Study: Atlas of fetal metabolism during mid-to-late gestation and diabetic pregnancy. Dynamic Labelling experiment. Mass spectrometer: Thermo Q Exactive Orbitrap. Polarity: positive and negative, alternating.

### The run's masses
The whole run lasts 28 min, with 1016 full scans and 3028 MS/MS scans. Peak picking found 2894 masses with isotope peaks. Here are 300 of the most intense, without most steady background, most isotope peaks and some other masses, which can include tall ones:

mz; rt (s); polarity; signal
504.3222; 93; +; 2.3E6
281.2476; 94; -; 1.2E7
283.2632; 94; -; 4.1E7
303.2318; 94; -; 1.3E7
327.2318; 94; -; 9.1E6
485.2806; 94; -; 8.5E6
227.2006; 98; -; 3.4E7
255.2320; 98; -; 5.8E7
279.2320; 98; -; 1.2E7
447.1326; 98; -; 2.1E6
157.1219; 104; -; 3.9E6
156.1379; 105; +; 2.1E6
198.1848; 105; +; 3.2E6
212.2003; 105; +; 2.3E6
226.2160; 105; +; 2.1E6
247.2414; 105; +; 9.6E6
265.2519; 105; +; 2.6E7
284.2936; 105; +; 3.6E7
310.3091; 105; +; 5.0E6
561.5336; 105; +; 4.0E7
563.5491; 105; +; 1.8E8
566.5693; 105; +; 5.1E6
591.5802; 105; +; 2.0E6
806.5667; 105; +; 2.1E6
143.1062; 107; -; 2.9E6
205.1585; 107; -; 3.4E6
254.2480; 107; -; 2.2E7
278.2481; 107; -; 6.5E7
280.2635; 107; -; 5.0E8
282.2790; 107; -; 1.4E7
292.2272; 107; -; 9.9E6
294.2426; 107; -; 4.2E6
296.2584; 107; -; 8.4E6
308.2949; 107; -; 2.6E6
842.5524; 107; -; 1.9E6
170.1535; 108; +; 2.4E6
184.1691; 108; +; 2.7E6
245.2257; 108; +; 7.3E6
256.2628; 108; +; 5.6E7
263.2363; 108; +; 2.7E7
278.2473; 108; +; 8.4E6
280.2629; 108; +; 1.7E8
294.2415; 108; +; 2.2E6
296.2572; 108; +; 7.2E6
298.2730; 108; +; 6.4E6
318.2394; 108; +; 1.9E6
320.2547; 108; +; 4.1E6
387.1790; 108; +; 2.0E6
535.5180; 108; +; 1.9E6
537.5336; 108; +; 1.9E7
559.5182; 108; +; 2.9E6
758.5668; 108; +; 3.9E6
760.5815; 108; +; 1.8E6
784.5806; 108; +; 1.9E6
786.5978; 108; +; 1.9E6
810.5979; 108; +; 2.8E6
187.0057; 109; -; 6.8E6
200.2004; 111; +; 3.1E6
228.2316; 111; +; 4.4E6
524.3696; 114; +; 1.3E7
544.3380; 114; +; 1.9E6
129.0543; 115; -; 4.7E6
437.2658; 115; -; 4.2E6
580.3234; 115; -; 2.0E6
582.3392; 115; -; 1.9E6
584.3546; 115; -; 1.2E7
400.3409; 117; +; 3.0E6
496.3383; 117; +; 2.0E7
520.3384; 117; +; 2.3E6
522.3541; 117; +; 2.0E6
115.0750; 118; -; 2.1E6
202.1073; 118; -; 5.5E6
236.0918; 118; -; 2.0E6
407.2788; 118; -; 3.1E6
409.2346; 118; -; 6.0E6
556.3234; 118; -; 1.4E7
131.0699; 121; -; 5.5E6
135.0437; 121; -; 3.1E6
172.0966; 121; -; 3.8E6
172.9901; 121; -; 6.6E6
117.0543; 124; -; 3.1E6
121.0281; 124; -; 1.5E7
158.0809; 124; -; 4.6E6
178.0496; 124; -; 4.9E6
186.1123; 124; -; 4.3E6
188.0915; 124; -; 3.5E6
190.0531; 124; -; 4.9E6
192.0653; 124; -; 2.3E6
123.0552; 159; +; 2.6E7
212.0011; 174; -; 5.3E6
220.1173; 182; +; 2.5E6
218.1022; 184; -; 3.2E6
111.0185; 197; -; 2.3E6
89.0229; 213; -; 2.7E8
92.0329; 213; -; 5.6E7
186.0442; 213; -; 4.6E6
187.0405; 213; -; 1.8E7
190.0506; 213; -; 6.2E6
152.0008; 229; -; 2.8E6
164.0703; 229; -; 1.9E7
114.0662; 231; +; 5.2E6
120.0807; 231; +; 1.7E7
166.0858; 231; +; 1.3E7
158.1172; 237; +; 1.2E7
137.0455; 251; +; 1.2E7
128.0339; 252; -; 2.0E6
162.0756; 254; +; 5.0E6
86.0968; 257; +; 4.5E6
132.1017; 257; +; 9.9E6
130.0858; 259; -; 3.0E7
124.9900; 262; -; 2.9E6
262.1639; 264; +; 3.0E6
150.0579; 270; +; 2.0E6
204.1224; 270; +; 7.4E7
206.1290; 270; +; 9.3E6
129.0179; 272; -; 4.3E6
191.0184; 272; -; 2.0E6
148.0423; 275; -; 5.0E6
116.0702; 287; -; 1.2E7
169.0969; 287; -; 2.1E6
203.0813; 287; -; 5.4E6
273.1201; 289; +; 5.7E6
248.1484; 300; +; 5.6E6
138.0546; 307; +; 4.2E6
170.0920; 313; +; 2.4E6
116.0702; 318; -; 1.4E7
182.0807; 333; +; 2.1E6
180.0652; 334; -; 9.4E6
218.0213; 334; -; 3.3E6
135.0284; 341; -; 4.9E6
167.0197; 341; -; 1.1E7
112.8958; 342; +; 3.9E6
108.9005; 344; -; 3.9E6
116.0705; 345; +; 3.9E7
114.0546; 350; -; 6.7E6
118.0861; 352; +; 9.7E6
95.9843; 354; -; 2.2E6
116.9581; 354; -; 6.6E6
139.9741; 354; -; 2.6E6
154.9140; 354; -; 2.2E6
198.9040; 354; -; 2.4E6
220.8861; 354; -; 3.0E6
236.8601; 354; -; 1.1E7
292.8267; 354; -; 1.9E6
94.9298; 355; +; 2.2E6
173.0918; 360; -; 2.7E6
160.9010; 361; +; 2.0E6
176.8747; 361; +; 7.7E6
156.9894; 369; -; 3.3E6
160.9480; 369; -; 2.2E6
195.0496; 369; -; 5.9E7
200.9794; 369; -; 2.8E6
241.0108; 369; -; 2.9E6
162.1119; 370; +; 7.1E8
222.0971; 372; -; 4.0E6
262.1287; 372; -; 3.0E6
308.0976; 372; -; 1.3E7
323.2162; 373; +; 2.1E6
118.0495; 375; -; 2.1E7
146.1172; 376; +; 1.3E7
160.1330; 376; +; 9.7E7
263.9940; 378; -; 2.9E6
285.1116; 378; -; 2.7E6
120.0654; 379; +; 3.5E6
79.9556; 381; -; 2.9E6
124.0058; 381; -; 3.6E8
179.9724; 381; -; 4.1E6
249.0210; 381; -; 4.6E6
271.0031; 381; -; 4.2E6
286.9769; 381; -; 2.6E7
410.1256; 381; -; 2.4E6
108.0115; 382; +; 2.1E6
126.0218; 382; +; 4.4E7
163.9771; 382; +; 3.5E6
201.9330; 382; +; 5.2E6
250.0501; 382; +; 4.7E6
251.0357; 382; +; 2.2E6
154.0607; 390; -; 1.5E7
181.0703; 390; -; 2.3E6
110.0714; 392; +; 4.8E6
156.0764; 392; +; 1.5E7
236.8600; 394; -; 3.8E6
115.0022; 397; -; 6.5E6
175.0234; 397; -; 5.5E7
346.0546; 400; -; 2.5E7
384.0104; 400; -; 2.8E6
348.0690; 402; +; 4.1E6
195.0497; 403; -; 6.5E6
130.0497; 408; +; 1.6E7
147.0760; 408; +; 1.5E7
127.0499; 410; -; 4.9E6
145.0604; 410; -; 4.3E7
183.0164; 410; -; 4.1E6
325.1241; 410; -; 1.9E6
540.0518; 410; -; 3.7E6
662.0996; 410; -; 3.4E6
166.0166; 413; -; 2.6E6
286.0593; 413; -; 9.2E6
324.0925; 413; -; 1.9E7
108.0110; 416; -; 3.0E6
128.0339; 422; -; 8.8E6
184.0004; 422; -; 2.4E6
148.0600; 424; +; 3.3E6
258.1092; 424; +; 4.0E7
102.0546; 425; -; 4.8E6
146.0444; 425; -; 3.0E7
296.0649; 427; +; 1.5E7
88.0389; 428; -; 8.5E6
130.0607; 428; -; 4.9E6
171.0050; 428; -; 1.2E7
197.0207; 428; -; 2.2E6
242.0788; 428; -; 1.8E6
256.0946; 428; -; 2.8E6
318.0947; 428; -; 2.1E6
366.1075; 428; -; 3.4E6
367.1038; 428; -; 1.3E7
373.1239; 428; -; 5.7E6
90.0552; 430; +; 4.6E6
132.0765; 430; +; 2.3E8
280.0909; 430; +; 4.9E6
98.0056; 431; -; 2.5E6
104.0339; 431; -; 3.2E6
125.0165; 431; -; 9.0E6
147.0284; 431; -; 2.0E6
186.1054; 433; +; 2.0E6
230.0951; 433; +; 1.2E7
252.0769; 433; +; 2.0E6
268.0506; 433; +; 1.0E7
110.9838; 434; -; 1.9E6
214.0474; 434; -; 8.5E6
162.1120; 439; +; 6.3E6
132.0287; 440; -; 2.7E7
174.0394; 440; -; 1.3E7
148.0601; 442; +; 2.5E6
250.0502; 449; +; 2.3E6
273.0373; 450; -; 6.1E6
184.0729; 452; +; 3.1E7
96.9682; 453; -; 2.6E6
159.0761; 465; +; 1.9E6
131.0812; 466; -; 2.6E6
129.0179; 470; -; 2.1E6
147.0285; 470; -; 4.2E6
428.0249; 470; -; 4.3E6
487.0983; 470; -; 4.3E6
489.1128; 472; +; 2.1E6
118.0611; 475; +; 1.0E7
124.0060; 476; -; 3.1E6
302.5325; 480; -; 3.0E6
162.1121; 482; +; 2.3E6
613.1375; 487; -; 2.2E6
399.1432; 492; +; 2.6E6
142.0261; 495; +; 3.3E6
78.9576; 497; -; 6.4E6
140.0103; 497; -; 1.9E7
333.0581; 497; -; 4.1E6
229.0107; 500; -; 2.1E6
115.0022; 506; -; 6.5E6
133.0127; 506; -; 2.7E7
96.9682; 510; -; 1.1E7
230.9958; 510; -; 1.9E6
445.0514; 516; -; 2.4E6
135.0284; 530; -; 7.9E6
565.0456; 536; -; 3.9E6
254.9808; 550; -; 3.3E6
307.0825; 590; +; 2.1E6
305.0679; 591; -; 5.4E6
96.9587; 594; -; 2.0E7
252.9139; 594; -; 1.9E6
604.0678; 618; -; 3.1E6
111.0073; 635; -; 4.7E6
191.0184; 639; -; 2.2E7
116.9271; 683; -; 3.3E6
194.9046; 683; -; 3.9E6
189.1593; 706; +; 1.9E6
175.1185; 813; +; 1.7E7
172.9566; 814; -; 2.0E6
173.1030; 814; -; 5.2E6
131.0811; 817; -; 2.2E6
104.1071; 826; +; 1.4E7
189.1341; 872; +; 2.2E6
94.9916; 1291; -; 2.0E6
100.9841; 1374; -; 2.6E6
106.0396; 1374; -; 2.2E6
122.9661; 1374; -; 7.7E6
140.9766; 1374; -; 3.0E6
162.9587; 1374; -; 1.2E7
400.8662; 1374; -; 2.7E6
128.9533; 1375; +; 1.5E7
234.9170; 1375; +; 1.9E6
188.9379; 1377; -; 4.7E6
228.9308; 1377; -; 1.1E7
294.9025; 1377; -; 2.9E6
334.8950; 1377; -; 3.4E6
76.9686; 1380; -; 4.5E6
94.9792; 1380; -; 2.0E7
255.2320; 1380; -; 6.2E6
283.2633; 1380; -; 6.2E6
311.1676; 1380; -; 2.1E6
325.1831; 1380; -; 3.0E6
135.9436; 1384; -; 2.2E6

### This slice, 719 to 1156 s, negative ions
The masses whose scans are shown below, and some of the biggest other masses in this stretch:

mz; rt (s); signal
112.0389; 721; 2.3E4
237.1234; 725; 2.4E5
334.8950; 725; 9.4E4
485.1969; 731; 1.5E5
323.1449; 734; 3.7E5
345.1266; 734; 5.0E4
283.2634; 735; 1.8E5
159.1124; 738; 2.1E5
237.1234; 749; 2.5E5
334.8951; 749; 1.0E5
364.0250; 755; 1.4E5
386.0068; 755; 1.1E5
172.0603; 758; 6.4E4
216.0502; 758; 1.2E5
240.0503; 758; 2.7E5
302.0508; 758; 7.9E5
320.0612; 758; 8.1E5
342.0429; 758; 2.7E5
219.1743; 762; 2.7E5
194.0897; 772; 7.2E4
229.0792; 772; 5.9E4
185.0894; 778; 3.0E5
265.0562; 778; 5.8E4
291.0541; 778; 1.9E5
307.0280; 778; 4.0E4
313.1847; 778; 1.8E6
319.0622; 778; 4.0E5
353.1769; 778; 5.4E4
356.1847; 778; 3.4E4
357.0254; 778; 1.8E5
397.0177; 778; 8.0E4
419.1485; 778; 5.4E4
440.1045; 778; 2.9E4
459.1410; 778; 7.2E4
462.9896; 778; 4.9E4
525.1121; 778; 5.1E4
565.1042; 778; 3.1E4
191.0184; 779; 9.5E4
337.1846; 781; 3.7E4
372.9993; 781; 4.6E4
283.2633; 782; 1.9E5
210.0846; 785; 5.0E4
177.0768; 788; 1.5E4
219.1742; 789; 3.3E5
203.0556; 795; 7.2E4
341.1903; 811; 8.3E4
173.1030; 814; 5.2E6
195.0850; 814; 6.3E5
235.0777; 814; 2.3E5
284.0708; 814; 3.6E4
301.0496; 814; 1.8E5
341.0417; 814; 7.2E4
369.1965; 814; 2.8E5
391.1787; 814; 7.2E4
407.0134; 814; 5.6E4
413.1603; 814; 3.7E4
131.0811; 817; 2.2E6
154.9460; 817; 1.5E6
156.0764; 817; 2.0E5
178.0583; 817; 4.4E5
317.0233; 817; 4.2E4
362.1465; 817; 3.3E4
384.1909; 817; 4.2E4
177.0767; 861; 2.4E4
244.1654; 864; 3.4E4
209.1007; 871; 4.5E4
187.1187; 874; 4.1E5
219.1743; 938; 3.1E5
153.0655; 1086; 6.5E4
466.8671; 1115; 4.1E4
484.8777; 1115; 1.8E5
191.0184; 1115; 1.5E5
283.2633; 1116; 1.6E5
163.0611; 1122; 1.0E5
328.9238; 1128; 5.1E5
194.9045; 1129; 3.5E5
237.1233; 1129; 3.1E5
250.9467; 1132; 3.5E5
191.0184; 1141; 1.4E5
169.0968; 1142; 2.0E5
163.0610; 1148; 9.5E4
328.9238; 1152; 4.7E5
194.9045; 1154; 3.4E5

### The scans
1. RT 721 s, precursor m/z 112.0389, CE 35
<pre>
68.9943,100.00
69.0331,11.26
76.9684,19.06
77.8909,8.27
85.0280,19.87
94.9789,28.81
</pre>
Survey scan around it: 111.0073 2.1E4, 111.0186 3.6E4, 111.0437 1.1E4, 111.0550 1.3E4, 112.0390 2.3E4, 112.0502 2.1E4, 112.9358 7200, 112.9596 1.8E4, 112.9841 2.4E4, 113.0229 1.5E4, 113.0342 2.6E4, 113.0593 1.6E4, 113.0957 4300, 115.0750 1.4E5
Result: Unknown. The spectrum may be mixed.

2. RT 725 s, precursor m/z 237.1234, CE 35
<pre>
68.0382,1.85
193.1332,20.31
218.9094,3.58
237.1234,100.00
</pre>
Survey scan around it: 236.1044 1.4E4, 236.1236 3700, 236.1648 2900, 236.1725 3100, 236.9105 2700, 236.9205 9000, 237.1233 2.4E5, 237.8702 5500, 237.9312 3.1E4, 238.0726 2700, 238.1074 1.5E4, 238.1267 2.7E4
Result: Best ion formula, uncertain: C12H17N2O3-. This scan alone may not settle the call.

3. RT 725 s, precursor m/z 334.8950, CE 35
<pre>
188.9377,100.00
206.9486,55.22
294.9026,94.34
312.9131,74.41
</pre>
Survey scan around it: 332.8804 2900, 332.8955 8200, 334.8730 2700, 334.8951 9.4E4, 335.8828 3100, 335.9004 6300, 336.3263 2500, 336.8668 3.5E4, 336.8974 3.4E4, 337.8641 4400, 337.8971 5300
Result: Reads as inorganic or metal-containing ion. Estimated probability 0.80.

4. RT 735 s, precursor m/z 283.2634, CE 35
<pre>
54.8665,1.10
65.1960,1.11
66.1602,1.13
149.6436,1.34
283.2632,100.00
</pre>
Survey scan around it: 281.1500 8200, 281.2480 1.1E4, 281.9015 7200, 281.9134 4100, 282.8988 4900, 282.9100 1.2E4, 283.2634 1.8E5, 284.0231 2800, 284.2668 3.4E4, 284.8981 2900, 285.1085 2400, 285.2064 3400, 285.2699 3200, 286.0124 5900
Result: Best ion formula, uncertain: C18H35O2-. This scan alone may not settle the call.

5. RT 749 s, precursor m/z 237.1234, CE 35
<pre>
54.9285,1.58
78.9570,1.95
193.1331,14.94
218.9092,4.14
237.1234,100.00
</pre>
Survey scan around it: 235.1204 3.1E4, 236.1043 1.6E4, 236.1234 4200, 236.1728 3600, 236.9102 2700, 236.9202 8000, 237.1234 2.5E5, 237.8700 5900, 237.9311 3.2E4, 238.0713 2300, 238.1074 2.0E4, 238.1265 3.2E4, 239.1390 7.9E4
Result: Best ion formula, uncertain: C12H17N2O3-. This scan alone may not settle the call.

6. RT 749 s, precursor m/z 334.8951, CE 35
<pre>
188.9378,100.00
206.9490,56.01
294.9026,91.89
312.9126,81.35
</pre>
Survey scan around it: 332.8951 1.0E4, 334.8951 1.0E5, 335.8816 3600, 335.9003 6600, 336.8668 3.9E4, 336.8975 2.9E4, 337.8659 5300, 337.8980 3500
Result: Reads as inorganic or metal-containing ion. Estimated probability 0.80.

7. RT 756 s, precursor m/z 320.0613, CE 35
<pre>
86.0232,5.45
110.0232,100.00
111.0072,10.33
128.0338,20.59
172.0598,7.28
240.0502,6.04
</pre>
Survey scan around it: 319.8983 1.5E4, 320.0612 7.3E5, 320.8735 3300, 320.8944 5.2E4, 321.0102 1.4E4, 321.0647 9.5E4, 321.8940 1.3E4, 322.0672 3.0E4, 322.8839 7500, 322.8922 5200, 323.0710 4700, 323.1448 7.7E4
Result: Best ion formula, uncertain: C11H14NO10-. This ion alone may not settle the call.

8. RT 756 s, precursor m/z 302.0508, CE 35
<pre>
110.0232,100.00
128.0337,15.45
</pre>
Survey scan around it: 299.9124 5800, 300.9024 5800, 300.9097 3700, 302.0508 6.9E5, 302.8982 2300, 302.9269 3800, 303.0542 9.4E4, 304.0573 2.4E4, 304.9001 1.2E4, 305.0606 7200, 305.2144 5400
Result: The ion is C11H12NO9-. This ion alone may not settle the call.

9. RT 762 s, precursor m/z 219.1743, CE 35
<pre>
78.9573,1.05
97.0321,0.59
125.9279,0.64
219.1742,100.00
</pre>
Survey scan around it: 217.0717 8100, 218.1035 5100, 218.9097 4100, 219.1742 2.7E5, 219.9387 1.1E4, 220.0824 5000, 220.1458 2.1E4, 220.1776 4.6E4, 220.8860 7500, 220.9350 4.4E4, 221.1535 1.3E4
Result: Best ion formula, uncertain: C15H23O-.

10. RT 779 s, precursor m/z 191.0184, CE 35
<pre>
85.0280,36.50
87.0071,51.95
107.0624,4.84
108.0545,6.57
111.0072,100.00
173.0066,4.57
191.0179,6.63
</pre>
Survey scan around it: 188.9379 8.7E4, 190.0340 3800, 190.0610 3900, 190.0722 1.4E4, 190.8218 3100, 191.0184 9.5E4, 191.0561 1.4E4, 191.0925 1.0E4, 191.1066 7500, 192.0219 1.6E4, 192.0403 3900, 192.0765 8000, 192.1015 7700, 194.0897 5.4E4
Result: Best ion formula, uncertain: C6H7O7-. This spectrum alone may not be enough to confirm it. Some main peaks are unassigned, so the spectrum may be mixed.

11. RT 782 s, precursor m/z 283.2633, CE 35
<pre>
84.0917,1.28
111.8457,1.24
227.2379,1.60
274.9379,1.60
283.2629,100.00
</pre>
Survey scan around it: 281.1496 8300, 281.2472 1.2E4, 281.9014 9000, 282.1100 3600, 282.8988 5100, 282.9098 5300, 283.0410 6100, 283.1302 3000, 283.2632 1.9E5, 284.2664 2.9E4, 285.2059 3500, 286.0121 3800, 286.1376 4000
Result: The ion is C18H35O2-.

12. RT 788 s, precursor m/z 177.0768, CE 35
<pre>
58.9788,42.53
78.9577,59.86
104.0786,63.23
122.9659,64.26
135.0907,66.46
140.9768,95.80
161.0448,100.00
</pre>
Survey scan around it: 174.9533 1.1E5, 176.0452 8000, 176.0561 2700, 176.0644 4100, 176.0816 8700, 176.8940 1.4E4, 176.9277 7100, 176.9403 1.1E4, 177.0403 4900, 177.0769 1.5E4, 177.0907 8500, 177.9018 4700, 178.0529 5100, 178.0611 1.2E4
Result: Best ion formula, uncertain: C7H13O5-. Some main peaks are unassigned, so the spectrum may be mixed. The spectrum may be mixed.

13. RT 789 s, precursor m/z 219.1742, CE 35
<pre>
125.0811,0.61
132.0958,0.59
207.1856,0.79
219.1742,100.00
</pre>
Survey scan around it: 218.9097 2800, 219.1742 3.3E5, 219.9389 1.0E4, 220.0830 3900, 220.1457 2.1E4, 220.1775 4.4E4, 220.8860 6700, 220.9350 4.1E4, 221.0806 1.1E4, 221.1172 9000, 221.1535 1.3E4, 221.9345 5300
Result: Best ion formula, uncertain: C15H23O-.

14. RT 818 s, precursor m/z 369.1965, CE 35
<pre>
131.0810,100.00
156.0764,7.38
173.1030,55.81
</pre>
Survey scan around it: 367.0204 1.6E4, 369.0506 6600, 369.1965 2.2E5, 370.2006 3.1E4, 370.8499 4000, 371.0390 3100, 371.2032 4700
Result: No confident match or formula.

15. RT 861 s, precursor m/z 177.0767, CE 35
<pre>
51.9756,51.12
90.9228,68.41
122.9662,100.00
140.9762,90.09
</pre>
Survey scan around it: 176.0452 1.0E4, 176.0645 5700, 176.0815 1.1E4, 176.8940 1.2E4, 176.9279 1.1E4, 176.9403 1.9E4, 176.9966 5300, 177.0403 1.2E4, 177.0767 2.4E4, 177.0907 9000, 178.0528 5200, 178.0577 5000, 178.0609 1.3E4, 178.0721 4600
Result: Best ion formula, uncertain: C7H13O5-. Some main peaks are unassigned, so the spectrum may be mixed. The spectrum may be mixed.

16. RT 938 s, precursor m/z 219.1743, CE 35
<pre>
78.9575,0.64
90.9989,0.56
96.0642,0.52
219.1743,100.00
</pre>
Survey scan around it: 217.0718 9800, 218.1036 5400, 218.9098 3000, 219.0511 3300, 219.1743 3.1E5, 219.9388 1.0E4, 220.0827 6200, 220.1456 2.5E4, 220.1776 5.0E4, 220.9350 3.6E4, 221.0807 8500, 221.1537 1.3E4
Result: Best ion formula, uncertain: C15H23O-.

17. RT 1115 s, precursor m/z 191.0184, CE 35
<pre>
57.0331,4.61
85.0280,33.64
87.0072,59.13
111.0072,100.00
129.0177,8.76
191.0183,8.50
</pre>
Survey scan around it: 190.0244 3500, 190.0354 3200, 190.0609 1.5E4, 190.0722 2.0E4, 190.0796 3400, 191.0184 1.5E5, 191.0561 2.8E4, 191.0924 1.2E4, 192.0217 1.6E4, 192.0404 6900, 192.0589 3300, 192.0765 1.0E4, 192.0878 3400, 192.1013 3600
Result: The ion is C6H7O7-. This scan alone may not settle the call. Some main peaks are unassigned, so the spectrum may be mixed.

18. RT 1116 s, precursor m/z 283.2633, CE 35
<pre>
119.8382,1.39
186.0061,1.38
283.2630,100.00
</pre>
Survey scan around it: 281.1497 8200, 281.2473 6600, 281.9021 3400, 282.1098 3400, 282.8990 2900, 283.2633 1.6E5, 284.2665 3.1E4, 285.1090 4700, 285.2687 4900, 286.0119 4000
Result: The ion is C18H35O2-. This scan alone may not settle the call.

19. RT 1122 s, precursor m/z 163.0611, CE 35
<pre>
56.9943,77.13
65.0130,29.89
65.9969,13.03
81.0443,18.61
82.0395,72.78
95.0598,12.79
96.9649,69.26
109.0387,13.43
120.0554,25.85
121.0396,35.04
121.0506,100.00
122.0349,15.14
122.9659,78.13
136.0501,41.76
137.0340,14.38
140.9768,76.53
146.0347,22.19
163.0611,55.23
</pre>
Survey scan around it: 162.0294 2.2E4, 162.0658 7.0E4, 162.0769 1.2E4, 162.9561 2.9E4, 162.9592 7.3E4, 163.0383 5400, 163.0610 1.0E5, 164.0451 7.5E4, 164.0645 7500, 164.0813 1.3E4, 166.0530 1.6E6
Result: Best ion formula, uncertain: C7H7N4O-. This spectrum alone may not be enough to confirm it. The spectrum may be mixed.

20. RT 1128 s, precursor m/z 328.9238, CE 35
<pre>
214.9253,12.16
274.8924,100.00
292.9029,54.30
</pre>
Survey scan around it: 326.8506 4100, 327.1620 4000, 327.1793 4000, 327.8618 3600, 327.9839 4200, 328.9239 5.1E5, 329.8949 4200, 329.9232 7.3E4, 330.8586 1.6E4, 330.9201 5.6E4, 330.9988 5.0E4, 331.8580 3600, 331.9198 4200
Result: Reads as inorganic or metal-containing ion. Estimated probability 0.80.

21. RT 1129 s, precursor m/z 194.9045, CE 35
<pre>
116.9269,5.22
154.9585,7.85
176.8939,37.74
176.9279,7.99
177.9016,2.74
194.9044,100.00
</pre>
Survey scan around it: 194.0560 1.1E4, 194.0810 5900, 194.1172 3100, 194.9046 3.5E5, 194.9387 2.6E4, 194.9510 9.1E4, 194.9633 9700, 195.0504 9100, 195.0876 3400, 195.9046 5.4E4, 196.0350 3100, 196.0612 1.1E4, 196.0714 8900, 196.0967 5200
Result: Reads as inorganic or metal-containing ion. Estimated probability 0.80.

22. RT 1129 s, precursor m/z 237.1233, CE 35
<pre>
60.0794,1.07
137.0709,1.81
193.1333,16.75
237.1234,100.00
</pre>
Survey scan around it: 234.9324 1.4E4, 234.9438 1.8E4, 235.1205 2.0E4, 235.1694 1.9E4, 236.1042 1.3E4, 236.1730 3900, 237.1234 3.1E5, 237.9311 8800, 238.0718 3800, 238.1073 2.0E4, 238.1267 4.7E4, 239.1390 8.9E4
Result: Best ion formula, uncertain: C12H17N2O3-. This scan alone may not settle the call.

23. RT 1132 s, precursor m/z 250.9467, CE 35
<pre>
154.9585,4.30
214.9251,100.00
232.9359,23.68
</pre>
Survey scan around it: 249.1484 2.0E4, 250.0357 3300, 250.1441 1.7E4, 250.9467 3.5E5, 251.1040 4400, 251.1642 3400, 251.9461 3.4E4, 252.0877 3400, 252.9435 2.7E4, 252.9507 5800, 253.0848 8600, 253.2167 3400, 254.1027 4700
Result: Reads as inorganic or metal-containing ion. Estimated probability 0.80.

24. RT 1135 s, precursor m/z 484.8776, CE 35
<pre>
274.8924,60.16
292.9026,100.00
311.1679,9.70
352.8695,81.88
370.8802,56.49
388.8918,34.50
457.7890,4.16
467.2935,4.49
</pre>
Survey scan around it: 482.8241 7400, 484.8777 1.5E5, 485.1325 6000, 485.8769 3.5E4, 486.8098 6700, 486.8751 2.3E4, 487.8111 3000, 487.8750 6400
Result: Reads as inorganic or metal-containing ion. Estimated probability 0.80.

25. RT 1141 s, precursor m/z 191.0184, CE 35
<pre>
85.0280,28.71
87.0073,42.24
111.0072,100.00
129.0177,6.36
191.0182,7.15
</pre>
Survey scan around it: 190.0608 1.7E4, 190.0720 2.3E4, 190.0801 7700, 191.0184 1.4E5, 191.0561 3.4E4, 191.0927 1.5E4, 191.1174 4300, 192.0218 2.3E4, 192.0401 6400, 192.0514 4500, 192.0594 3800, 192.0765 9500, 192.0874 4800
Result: The ion is C6H7O7-. This scan alone may not settle the call. Some main peaks are unassigned, so the spectrum may be mixed.

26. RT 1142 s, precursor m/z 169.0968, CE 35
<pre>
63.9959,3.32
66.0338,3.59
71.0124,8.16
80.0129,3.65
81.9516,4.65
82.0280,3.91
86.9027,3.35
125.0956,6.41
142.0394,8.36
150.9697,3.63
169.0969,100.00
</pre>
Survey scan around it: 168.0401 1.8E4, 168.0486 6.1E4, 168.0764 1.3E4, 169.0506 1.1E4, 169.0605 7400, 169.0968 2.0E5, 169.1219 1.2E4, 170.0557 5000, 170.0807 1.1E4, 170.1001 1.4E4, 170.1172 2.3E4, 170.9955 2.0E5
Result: The ion is C8H13N2O2-. This scan alone may not settle the call.

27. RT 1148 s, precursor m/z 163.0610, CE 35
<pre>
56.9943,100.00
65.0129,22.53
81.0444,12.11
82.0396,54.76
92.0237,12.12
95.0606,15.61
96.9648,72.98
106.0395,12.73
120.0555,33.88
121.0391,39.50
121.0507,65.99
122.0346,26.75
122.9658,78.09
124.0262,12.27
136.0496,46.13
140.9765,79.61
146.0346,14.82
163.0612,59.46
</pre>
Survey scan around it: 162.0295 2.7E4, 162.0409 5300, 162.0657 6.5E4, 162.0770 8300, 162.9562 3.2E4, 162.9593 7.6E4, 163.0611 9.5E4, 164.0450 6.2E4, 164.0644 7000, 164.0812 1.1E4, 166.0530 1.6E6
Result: Best ion formula, uncertain: C7H7N4O-. This spectrum alone may not be enough to confirm it. Some main peaks are unassigned, so the spectrum may be mixed. The spectrum may be mixed.

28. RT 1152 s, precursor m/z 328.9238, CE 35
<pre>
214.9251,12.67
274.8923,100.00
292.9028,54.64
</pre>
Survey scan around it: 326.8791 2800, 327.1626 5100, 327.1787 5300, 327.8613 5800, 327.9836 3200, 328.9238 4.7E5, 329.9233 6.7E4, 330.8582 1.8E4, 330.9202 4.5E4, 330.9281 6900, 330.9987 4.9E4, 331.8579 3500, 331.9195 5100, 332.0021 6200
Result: Reads as inorganic or metal-containing ion. Estimated probability 0.80.

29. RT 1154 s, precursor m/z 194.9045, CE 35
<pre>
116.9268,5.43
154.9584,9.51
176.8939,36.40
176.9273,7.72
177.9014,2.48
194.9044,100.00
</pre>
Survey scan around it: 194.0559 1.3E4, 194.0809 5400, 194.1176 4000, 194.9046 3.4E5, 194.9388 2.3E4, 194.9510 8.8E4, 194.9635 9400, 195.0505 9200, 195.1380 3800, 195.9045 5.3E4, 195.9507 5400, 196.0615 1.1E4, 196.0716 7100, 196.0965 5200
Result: Reads as inorganic or metal-containing ion. Estimated probability 0.80.

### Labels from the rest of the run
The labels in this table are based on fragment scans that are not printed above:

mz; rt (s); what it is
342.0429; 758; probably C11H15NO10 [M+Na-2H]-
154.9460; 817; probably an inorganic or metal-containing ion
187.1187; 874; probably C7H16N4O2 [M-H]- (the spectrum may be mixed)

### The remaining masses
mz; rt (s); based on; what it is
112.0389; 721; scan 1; unlabelled
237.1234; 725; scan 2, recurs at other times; tentatively C12H17N2O3- (perhaps background, or a peak's tail)
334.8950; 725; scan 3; probably an inorganic or metal-containing ion
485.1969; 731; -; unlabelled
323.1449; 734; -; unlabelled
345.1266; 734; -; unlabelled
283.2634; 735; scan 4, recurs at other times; tentatively C18H35O2- (perhaps background, or a peak's tail)
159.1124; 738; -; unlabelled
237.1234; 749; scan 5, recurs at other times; tentatively C12H17N2O3- (perhaps background, or a peak's tail)
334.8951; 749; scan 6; probably an inorganic or metal-containing ion
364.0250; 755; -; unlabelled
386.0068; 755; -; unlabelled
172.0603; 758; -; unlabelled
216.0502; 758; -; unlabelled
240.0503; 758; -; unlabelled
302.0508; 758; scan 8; probably C11H12NO9-
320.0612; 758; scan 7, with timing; probably [M-H]- of the molecule that gives 342.0429 (C11H15NO10)
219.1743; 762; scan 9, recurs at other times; tentatively C15H23O- (perhaps background, or a peak's tail)
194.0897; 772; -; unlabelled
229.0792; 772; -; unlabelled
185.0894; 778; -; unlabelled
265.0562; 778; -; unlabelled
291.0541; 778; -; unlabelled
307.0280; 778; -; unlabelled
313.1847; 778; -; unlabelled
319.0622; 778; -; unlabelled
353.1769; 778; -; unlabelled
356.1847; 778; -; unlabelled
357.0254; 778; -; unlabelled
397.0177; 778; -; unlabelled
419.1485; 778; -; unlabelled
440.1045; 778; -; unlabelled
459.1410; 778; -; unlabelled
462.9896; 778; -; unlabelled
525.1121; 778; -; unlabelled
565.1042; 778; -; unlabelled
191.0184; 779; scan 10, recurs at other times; tentatively C6H7O7- (the spectrum may be mixed) (perhaps background, or a peak's tail)
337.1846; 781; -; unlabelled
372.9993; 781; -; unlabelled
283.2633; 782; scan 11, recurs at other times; probably C18H35O2- (perhaps background, or a peak's tail)
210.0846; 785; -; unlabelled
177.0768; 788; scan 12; tentatively C7H13O5- (the spectrum may be mixed)
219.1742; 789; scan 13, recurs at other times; tentatively C15H23O- (perhaps background, or a peak's tail)
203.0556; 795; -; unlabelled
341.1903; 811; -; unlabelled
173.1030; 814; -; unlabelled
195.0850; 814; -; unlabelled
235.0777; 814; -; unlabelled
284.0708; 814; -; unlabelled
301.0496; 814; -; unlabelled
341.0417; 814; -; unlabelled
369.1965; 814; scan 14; unlabelled
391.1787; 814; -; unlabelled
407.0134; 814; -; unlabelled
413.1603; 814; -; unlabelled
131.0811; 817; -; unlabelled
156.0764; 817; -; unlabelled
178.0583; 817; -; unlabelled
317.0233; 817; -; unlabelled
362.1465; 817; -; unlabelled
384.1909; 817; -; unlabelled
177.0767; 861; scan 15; tentatively C7H13O5- (the spectrum may be mixed)
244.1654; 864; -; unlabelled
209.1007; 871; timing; probably [M+Na-2H]- of the molecule that gives 187.1187 (C7H16N4O2)
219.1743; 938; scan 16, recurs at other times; tentatively C15H23O- (perhaps background, or a peak's tail)
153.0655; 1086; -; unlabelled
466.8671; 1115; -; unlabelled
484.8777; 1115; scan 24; probably an inorganic or metal-containing ion
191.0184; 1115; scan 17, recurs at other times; probably C6H7O7- (the spectrum may be mixed) (perhaps background, or a peak's tail)
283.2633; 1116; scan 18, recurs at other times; probably C18H35O2- (perhaps background, or a peak's tail)
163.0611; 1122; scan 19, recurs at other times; tentatively C7H7N4O- (the spectrum may be mixed) (perhaps background, or a peak's tail)
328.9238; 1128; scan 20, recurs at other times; probably an inorganic or metal-containing ion (perhaps background, or a peak's tail)
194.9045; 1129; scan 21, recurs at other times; probably an inorganic or metal-containing ion (perhaps background, or a peak's tail)
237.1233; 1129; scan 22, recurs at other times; tentatively C12H17N2O3- (perhaps background, or a peak's tail)
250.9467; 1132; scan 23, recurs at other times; probably an inorganic or metal-containing ion (perhaps background, or a peak's tail)
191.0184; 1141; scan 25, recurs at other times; probably C6H7O7- (the spectrum may be mixed) (perhaps background, or a peak's tail)
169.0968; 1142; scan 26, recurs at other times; probably C8H13N2O2- (perhaps background, or a peak's tail)
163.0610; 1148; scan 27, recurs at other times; tentatively C7H7N4O- (the spectrum may be mixed) (perhaps background, or a peak's tail)
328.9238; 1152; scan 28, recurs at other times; probably an inorganic or metal-containing ion (perhaps background, or a peak's tail)
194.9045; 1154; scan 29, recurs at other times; probably an inorganic or metal-containing ion (perhaps background, or a peak's tail)

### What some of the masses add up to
- At 758 s, 2 masses probably come from one molecule, C11H15NO10: 342.0429 [M+Na-2H]- and 320.0612 [M-H]-.
- At 874 s, 2 masses probably come from one molecule, C7H16N4O2: 187.1187 [M-H]- and 209.1007 [M+Na-2H]-.